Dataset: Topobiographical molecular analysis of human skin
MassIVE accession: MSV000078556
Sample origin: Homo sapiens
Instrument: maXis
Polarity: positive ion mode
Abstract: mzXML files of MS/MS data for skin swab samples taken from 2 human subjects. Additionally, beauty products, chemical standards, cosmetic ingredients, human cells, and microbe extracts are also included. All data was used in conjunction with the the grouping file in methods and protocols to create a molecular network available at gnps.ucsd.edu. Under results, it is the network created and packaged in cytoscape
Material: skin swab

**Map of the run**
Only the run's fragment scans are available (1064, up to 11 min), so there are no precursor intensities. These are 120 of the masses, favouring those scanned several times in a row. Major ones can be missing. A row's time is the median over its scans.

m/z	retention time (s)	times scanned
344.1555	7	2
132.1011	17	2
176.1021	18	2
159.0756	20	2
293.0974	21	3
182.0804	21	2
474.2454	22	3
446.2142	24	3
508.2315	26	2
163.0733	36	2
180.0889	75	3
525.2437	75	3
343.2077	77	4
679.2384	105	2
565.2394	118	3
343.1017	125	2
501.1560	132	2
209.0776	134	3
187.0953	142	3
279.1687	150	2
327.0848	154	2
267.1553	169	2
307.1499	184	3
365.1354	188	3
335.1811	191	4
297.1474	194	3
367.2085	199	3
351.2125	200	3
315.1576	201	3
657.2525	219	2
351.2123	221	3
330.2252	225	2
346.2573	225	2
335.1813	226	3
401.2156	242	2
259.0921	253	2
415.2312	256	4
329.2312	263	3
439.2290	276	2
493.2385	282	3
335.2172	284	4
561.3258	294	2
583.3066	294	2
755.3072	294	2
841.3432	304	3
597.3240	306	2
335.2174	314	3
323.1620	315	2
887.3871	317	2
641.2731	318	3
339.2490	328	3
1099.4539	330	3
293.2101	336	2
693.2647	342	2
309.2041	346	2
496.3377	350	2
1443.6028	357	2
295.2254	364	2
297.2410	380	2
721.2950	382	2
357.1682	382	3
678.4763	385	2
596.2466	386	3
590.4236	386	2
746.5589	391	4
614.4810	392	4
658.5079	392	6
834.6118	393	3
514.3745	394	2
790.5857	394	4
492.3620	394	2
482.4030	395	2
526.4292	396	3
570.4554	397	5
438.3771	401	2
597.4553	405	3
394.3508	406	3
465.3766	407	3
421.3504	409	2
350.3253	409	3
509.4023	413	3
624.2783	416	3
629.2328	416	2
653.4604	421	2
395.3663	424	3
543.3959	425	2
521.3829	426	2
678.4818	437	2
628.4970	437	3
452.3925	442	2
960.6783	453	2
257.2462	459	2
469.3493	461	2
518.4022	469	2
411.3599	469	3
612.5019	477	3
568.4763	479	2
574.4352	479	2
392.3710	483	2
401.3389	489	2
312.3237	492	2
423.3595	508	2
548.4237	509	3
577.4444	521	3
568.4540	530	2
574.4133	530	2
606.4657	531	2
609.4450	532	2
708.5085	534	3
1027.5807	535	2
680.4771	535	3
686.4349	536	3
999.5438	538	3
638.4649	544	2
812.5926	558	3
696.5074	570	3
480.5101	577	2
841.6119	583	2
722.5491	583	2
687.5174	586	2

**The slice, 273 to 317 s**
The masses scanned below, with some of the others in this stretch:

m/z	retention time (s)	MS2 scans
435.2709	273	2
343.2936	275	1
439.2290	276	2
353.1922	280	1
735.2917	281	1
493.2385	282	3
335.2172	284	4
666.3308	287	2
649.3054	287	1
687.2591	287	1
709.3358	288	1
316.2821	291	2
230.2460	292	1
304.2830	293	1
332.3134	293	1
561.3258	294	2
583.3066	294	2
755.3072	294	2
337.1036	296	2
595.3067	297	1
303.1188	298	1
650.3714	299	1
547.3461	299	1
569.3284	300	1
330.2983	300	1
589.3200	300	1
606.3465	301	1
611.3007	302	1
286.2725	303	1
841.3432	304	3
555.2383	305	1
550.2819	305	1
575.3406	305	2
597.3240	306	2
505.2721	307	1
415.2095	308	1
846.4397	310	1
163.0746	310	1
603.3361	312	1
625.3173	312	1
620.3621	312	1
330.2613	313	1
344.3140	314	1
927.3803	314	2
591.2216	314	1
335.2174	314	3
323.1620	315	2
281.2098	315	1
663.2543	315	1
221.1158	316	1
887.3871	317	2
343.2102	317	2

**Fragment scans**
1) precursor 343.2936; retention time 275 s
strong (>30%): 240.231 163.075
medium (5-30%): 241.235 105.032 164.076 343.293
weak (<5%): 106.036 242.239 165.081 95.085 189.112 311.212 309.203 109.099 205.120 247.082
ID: Ion formula C19H39N2O3+; adduct and structure open. Estimated probability 1.00.
Assigned peaks:
- 105.032 = C7H5O+
- 163.075 = C10H11O2+
- 240.231 = C15H30NO+
- 343.293 = C19H39N2O3+ (precursor)

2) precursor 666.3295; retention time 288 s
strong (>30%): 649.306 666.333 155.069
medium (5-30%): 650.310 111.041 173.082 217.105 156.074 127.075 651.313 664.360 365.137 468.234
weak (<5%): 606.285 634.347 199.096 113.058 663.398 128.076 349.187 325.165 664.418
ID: Likely formula C30H48O15 ([M+NH4]+, ion C30H52NO15+). Estimated probability 0.90. Likely class: Carboxylic acids and derivatives.
Assigned peaks:
- 127.075 = C7H11O2+
- 155.069 = C8H11O3+
- 217.105 = C10H17O5+
- 365.137 = C22H21O5+
- 649.306 = C30H49O15+ (NH3 lost)
- 666.333 = C30H52NO15+ (precursor)
Possible structures for C30H48O15 [M+NH4]+ (probability):
- O=C1CCCCC(=O)OCCOCCOC(=O)CCCCC(=O)OCCOCCOC(=O)CCCCC(=O)OCCOCCO1 (in silico) 0.21
- none of these 0.79

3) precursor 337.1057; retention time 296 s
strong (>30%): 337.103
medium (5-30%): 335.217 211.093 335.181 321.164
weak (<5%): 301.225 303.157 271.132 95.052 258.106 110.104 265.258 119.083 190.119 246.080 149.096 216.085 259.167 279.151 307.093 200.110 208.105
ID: Ion formula probably C18H18NaO5+. Another ion of the same compound would help confirm this.

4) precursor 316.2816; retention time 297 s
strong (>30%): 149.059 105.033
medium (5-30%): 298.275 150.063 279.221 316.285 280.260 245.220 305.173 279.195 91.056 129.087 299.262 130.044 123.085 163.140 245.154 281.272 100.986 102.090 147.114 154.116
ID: Ion formula C18H38NO3+; adduct and structure open. This scan alone may not settle the call.

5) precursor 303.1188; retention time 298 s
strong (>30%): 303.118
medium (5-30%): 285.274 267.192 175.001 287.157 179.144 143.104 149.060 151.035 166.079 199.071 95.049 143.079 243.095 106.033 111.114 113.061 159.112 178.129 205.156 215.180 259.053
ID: Ion formula probably C15H20NaO5+. Another ion of the same compound would help confirm this.

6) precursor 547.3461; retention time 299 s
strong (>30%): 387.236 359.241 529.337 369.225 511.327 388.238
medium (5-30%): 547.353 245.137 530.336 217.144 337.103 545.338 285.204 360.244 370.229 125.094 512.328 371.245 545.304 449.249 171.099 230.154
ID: Ion formula probably C28H51O10+.
Assigned peaks:
- 125.094 = C8H13O+
- 171.099 = C9H15O3+
- 217.144 = C11H21O4+
- 245.137 = C12H21O5+
- 285.204 = C16H29O4+
- 359.241 = C19H35O6+
- 369.225 = C20H33O6+
- 387.236 = C20H35O7+
- 449.249 = C25H37O7+
- 511.327 = C28H47O8+ (2 H2O lost)
- 529.337 = C28H49O9+ (H2O lost)

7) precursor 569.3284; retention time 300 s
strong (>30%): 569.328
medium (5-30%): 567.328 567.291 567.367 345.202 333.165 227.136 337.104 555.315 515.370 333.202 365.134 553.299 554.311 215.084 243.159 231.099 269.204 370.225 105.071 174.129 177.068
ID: Ion formula probably C28H50NaO10+. Another ion of the same compound would help confirm this.

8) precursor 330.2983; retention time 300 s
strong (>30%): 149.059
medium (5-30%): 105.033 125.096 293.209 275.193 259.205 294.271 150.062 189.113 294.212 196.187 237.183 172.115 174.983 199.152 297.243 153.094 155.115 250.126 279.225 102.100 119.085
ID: Ion formula probably C19H40NO3+. This scan alone may not settle the call.

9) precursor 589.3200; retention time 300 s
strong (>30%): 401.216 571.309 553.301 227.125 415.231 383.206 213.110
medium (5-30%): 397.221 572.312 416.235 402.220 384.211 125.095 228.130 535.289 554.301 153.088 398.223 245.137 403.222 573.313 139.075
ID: Ion formula probably C29H49O12+.
Assigned peaks:
- 125.095 = C8H13O+
- 139.075 = C8H11O2+
- 153.088 = C9H13O2+
- 213.110 = C11H17O4+
- 227.125 = C12H19O4+
- 245.137 = C12H21O5+
- 383.206 = C20H31O7+
- 397.221 = C21H33O7+
- 401.216 = C20H33O8+
- 415.231 = C21H35O8+
- 535.289 = C29H43O9+ (3 H2O lost)
- 553.301 = C29H45O10+ (2 H2O lost)
- 571.309 = C29H47O11+ (H2O lost)

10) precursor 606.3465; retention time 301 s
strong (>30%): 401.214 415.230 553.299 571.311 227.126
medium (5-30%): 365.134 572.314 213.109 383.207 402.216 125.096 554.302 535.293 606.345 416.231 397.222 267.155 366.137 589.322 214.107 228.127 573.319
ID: Ion formula probably C29H52NO12+. Estimated probability 0.82.
Assigned peaks:
- 125.096 = C8H13O+
- 213.109 = C11H17O4+
- 214.107 = C10H16NO4+
- 227.126 = C12H19O4+
- 267.155 = C15H23O4+
- 383.207 = C20H31O7+
- 397.222 = C21H33O7+
- 401.214 = C20H33O8+
- 415.230 = C21H35O8+
- 553.299 = C29H45O10+ (2 H2O + NH3 lost)
- 571.311 = C29H47O11+ (H2O + NH3 lost)
- 589.322 = C29H49O12+ (NH3 lost)
- 606.345 = C29H52NO12+ (precursor)

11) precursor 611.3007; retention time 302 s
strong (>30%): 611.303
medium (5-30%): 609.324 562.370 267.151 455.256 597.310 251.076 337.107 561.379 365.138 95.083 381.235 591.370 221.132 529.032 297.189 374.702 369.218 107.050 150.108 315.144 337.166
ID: Ion formula C29H48NaO12+; adduct and structure open. Estimated probability 0.97. Likely class: Glycerolipids. Another ion of the same compound would help confirm this.
Assigned peaks:
- 107.050 = C7H7O+
- 221.132 = C17H17+
- 251.076 = C9H15O8+
- 297.189 = C13H29O7+
- 315.144 = C15H23O7+
- 337.107 = C11H22NaO10+
- 337.166 = C18H25O6+
- 381.235 = C23H34NaO3+
- 455.256 = C22H40NaO8+
- 611.303 = C29H48NaO12+ (precursor)

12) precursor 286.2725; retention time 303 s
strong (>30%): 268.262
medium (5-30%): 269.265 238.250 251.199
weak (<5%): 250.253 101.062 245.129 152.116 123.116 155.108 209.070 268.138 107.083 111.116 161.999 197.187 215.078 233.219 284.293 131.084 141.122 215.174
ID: Likely formula C17H35NO2 ([M+H]+, ion C17H36NO2+). Estimated probability 0.81.
Assigned peaks:
- 238.250 = C16H32N+ (CH4O2 lost)
- 250.253 = C17H32N+ (2 H2O lost)
- 268.262 = C17H34NO+ (H2O lost)

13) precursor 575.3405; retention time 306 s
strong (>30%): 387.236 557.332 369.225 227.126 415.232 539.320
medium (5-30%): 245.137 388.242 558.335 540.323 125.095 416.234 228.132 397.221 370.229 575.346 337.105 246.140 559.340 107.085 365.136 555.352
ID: Ion formula probably C29H51O11+.
Assigned peaks:
- 107.085 = C8H11+
- 125.095 = C8H13O+
- 227.126 = C12H19O4+
- 245.137 = C12H21O5+
- 369.225 = C20H33O6+
- 387.236 = C20H35O7+
- 397.221 = C21H33O7+
- 415.232 = C21H35O8+
- 539.320 = C29H47O9+ (2 H2O lost)
- 557.332 = C29H49O10+ (H2O lost)
- 575.346 = C29H51O11+ (precursor)

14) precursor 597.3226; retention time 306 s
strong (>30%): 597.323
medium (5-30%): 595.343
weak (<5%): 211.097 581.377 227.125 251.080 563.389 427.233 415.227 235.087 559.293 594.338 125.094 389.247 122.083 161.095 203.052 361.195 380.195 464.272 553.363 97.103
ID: Ion formula C29H50NaO11+; adduct and structure open. Another ion of the same compound would help confirm this.

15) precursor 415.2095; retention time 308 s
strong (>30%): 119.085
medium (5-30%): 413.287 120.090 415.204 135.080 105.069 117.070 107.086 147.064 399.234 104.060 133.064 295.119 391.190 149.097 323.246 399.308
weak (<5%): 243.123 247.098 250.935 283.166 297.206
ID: Likely formula C22H32O6 ([M+Na]+, ion C22H32NaO6+). Estimated probability 0.79.
Assigned peaks:
- 105.069 = C8H9+
- 107.086 = C8H11+
- 117.070 = C9H9+
- 119.085 = C9H11+
- 133.064 = C9H9O+
- 135.080 = C9H11O+
- 147.064 = C6H11O4+
- 243.123 = C12H19O5+
- 247.098 = C14H15O4+
- 283.166 = C17H24NaO2+
- 295.119 = C15H19O6+
- 297.206 = C17H29O4+
- 415.204 = C22H32NaO6+ (precursor)
Possible structures for C22H32O6 [M+Na]+ (probability):
- CC(=O)OC1(C)C(OC(=O)C2(C)OC2C)CCC2(C)CC(=O)C(=C(C)C)CC21 0.43
- none of these 0.57

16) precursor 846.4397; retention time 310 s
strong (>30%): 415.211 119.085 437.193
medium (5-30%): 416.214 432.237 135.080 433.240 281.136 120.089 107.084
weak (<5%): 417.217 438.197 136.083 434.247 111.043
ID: Ion formula probably C48H64NO12+. Another ion of the same compound would help confirm this. Estimated probability 0.75.
Assigned peaks:
- 107.084 = C8H11+
- 119.085 = C9H11+
- 135.080 = C9H11O+
- 281.136 = C15H21O5+

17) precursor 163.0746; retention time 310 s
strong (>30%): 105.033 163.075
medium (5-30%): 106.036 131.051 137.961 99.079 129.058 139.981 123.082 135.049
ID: Ion formula C10H11O2+; adduct and structure open. Estimated probability 1.00.
Assigned peaks:
- 105.033 = C7H5O+ (C3H6O lost)
- 163.075 = C10H11O2+ (precursor)
Possible structures (probability):
- Allyl benzoate, C=CCOC(=O)c1ccccc1 as [M+H]+ 0.10
- Benzoylacetone, CC(=O)CC(=O)c1ccccc1 as [M+H]+ 0.10
- 3-hydroxypropyl benzoate, O=C(OCCCO)c1ccccc1 as [M+H-H2O]+ 0.06
- none of these 0.74

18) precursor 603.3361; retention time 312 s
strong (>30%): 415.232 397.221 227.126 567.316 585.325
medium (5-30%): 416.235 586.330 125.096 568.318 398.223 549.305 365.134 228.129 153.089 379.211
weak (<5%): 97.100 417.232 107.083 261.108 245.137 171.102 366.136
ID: Ion formula probably C30H51O12+.
Assigned peaks:
- 97.100 = C7H13+
- 107.083 = C8H11+
- 125.096 = C8H13O+
- 153.089 = C9H13O2+
- 227.126 = C12H19O4+
- 261.108 = C15H17O4+
- 379.211 = C21H31O6+
- 397.221 = C21H33O7+
- 415.232 = C21H35O8+
- 417.232 = C17H37O11+
- 549.305 = C30H45O9+ (3 H2O lost)
- 567.316 = C30H47O10+ (2 H2O lost)
- 585.325 = C30H49O11+ (H2O lost)

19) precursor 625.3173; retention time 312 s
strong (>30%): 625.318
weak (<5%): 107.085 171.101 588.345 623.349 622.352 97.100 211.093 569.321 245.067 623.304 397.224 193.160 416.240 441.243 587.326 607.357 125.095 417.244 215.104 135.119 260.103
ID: Ion formula probably C30H50NaO12+.
Assigned peaks:
- 97.100 = C7H13+
- 107.085 = C8H11+
- 125.095 = C8H13O+
- 171.101 = C9H15O3+
- 397.224 = C21H33O7+
- 569.321 = C28H50NaO10+ (C2O2 lost)
- 625.318 = C30H50NaO12+ (precursor)

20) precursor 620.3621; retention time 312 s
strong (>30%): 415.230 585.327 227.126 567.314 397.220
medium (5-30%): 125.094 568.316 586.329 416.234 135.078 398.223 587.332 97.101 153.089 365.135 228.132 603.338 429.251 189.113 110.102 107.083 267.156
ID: Ion formula probably C30H54NO12+.
Assigned peaks:
- 97.101 = C7H13+
- 107.083 = C8H11+
- 125.094 = C8H13O+
- 135.078 = C9H11O+
- 153.089 = C9H13O2+
- 227.126 = C12H19O4+
- 267.156 = C15H23O4+
- 397.220 = C21H33O7+
- 415.230 = C21H35O8+
- 429.251 = C22H37O8+
- 567.314 = C30H47O10+ (2 H2O + NH3 lost)
- 585.327 = C30H49O11+ (H2O + NH3 lost)
- 603.338 = C30H51O12+ (NH3 lost)

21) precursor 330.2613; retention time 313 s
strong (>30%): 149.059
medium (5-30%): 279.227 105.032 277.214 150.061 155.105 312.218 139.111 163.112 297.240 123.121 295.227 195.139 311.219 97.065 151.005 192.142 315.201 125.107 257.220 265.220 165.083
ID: Ion formula probably C18H36NO4+. This scan alone may not settle the call. Estimated probability 0.77.
Assigned peaks:
- 97.065 = C6H9O+
- 105.032 = C7H5O+
- 139.111 = C9H15O+
- 149.059 = C9H9O2+
- 155.105 = C9H15O2+
- 163.112 = C11H15O+
- 277.214 = C18H29O2+ (2 H2O + NH3 lost)
- 295.227 = C18H31O3+ (H2O + NH3 lost)

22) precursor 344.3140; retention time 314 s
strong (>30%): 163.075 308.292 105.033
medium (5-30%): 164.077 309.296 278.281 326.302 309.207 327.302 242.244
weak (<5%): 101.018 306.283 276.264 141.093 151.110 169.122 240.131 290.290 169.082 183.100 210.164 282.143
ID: Likely formula C20H41NO3 ([M+H]+, ion C20H42NO3+).

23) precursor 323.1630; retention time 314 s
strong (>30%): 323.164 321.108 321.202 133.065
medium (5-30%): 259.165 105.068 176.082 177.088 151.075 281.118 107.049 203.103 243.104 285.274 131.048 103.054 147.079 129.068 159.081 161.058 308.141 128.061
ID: Ion formula probably C21H23O3+. This scan alone may not settle the call.

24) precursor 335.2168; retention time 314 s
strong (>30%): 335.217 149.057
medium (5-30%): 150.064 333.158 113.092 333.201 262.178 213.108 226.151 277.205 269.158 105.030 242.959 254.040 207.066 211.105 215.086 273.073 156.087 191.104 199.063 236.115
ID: Ion formula probably C18H32NaO4+. Another ion of the same compound would help confirm this.

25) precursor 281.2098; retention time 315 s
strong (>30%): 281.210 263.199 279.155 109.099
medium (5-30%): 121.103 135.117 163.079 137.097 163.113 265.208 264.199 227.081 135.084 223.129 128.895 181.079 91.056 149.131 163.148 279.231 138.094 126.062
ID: Ion formula probably C17H29O3+.

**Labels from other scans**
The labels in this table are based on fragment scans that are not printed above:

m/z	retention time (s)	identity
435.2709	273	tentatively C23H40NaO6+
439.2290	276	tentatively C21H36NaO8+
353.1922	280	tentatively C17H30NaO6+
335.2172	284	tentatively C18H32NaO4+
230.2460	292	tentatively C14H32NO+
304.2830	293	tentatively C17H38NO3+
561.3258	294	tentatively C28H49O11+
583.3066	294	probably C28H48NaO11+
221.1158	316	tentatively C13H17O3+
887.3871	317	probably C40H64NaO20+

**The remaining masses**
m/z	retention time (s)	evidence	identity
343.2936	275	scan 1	C19H39N2O3+
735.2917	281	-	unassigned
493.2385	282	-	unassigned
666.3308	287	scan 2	probably C30H48O15 [M+NH4]+
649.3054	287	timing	probably [M+H]+ of the molecule that gives 666.3308 (C30H48O15)
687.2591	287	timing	probably [M+K]+ of the molecule that gives 666.3308 (C30H48O15)
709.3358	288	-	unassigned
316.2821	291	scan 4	probably C18H38NO3+
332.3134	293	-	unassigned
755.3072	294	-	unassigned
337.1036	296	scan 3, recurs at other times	tentatively C18H18NaO5+ (perhaps background, or a peak's tail)
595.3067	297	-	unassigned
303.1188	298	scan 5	tentatively C15H20NaO5+
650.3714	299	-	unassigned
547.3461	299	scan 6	tentatively C28H51O10+
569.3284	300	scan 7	tentatively C28H50NaO10+
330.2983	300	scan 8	tentatively C19H40NO3+
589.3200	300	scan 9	tentatively C29H49O12+
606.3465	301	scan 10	tentatively C29H52NO12+
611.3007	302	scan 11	probably C29H48NaO12+
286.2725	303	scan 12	probably C17H35NO2 [M+H]+
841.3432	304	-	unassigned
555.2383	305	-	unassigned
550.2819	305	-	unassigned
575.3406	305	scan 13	tentatively C29H51O11+
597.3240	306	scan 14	probably C29H50NaO11+
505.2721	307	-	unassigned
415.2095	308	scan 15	probably C22H32O6 [M+Na]+
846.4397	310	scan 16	tentatively C48H64NO12+
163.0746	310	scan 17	C10H11O2+
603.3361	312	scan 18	tentatively C30H51O12+
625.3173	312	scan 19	tentatively C30H50NaO12+
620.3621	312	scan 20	tentatively C30H54NO12+
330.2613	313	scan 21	tentatively C18H36NO4+
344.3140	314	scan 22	probably C20H41NO3 [M+H]+
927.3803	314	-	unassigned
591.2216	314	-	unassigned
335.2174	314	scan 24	tentatively C18H32NaO4+
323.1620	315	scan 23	tentatively C21H23O3+
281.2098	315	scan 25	tentatively C17H29O3+
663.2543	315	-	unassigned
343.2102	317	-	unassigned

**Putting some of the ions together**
- At 287 s, 3 masses probably come from one molecule, C30H48O15: 666.3308 [M+NH4]+, 649.3054 [M+H]+ and 687.2591 [M+K]+.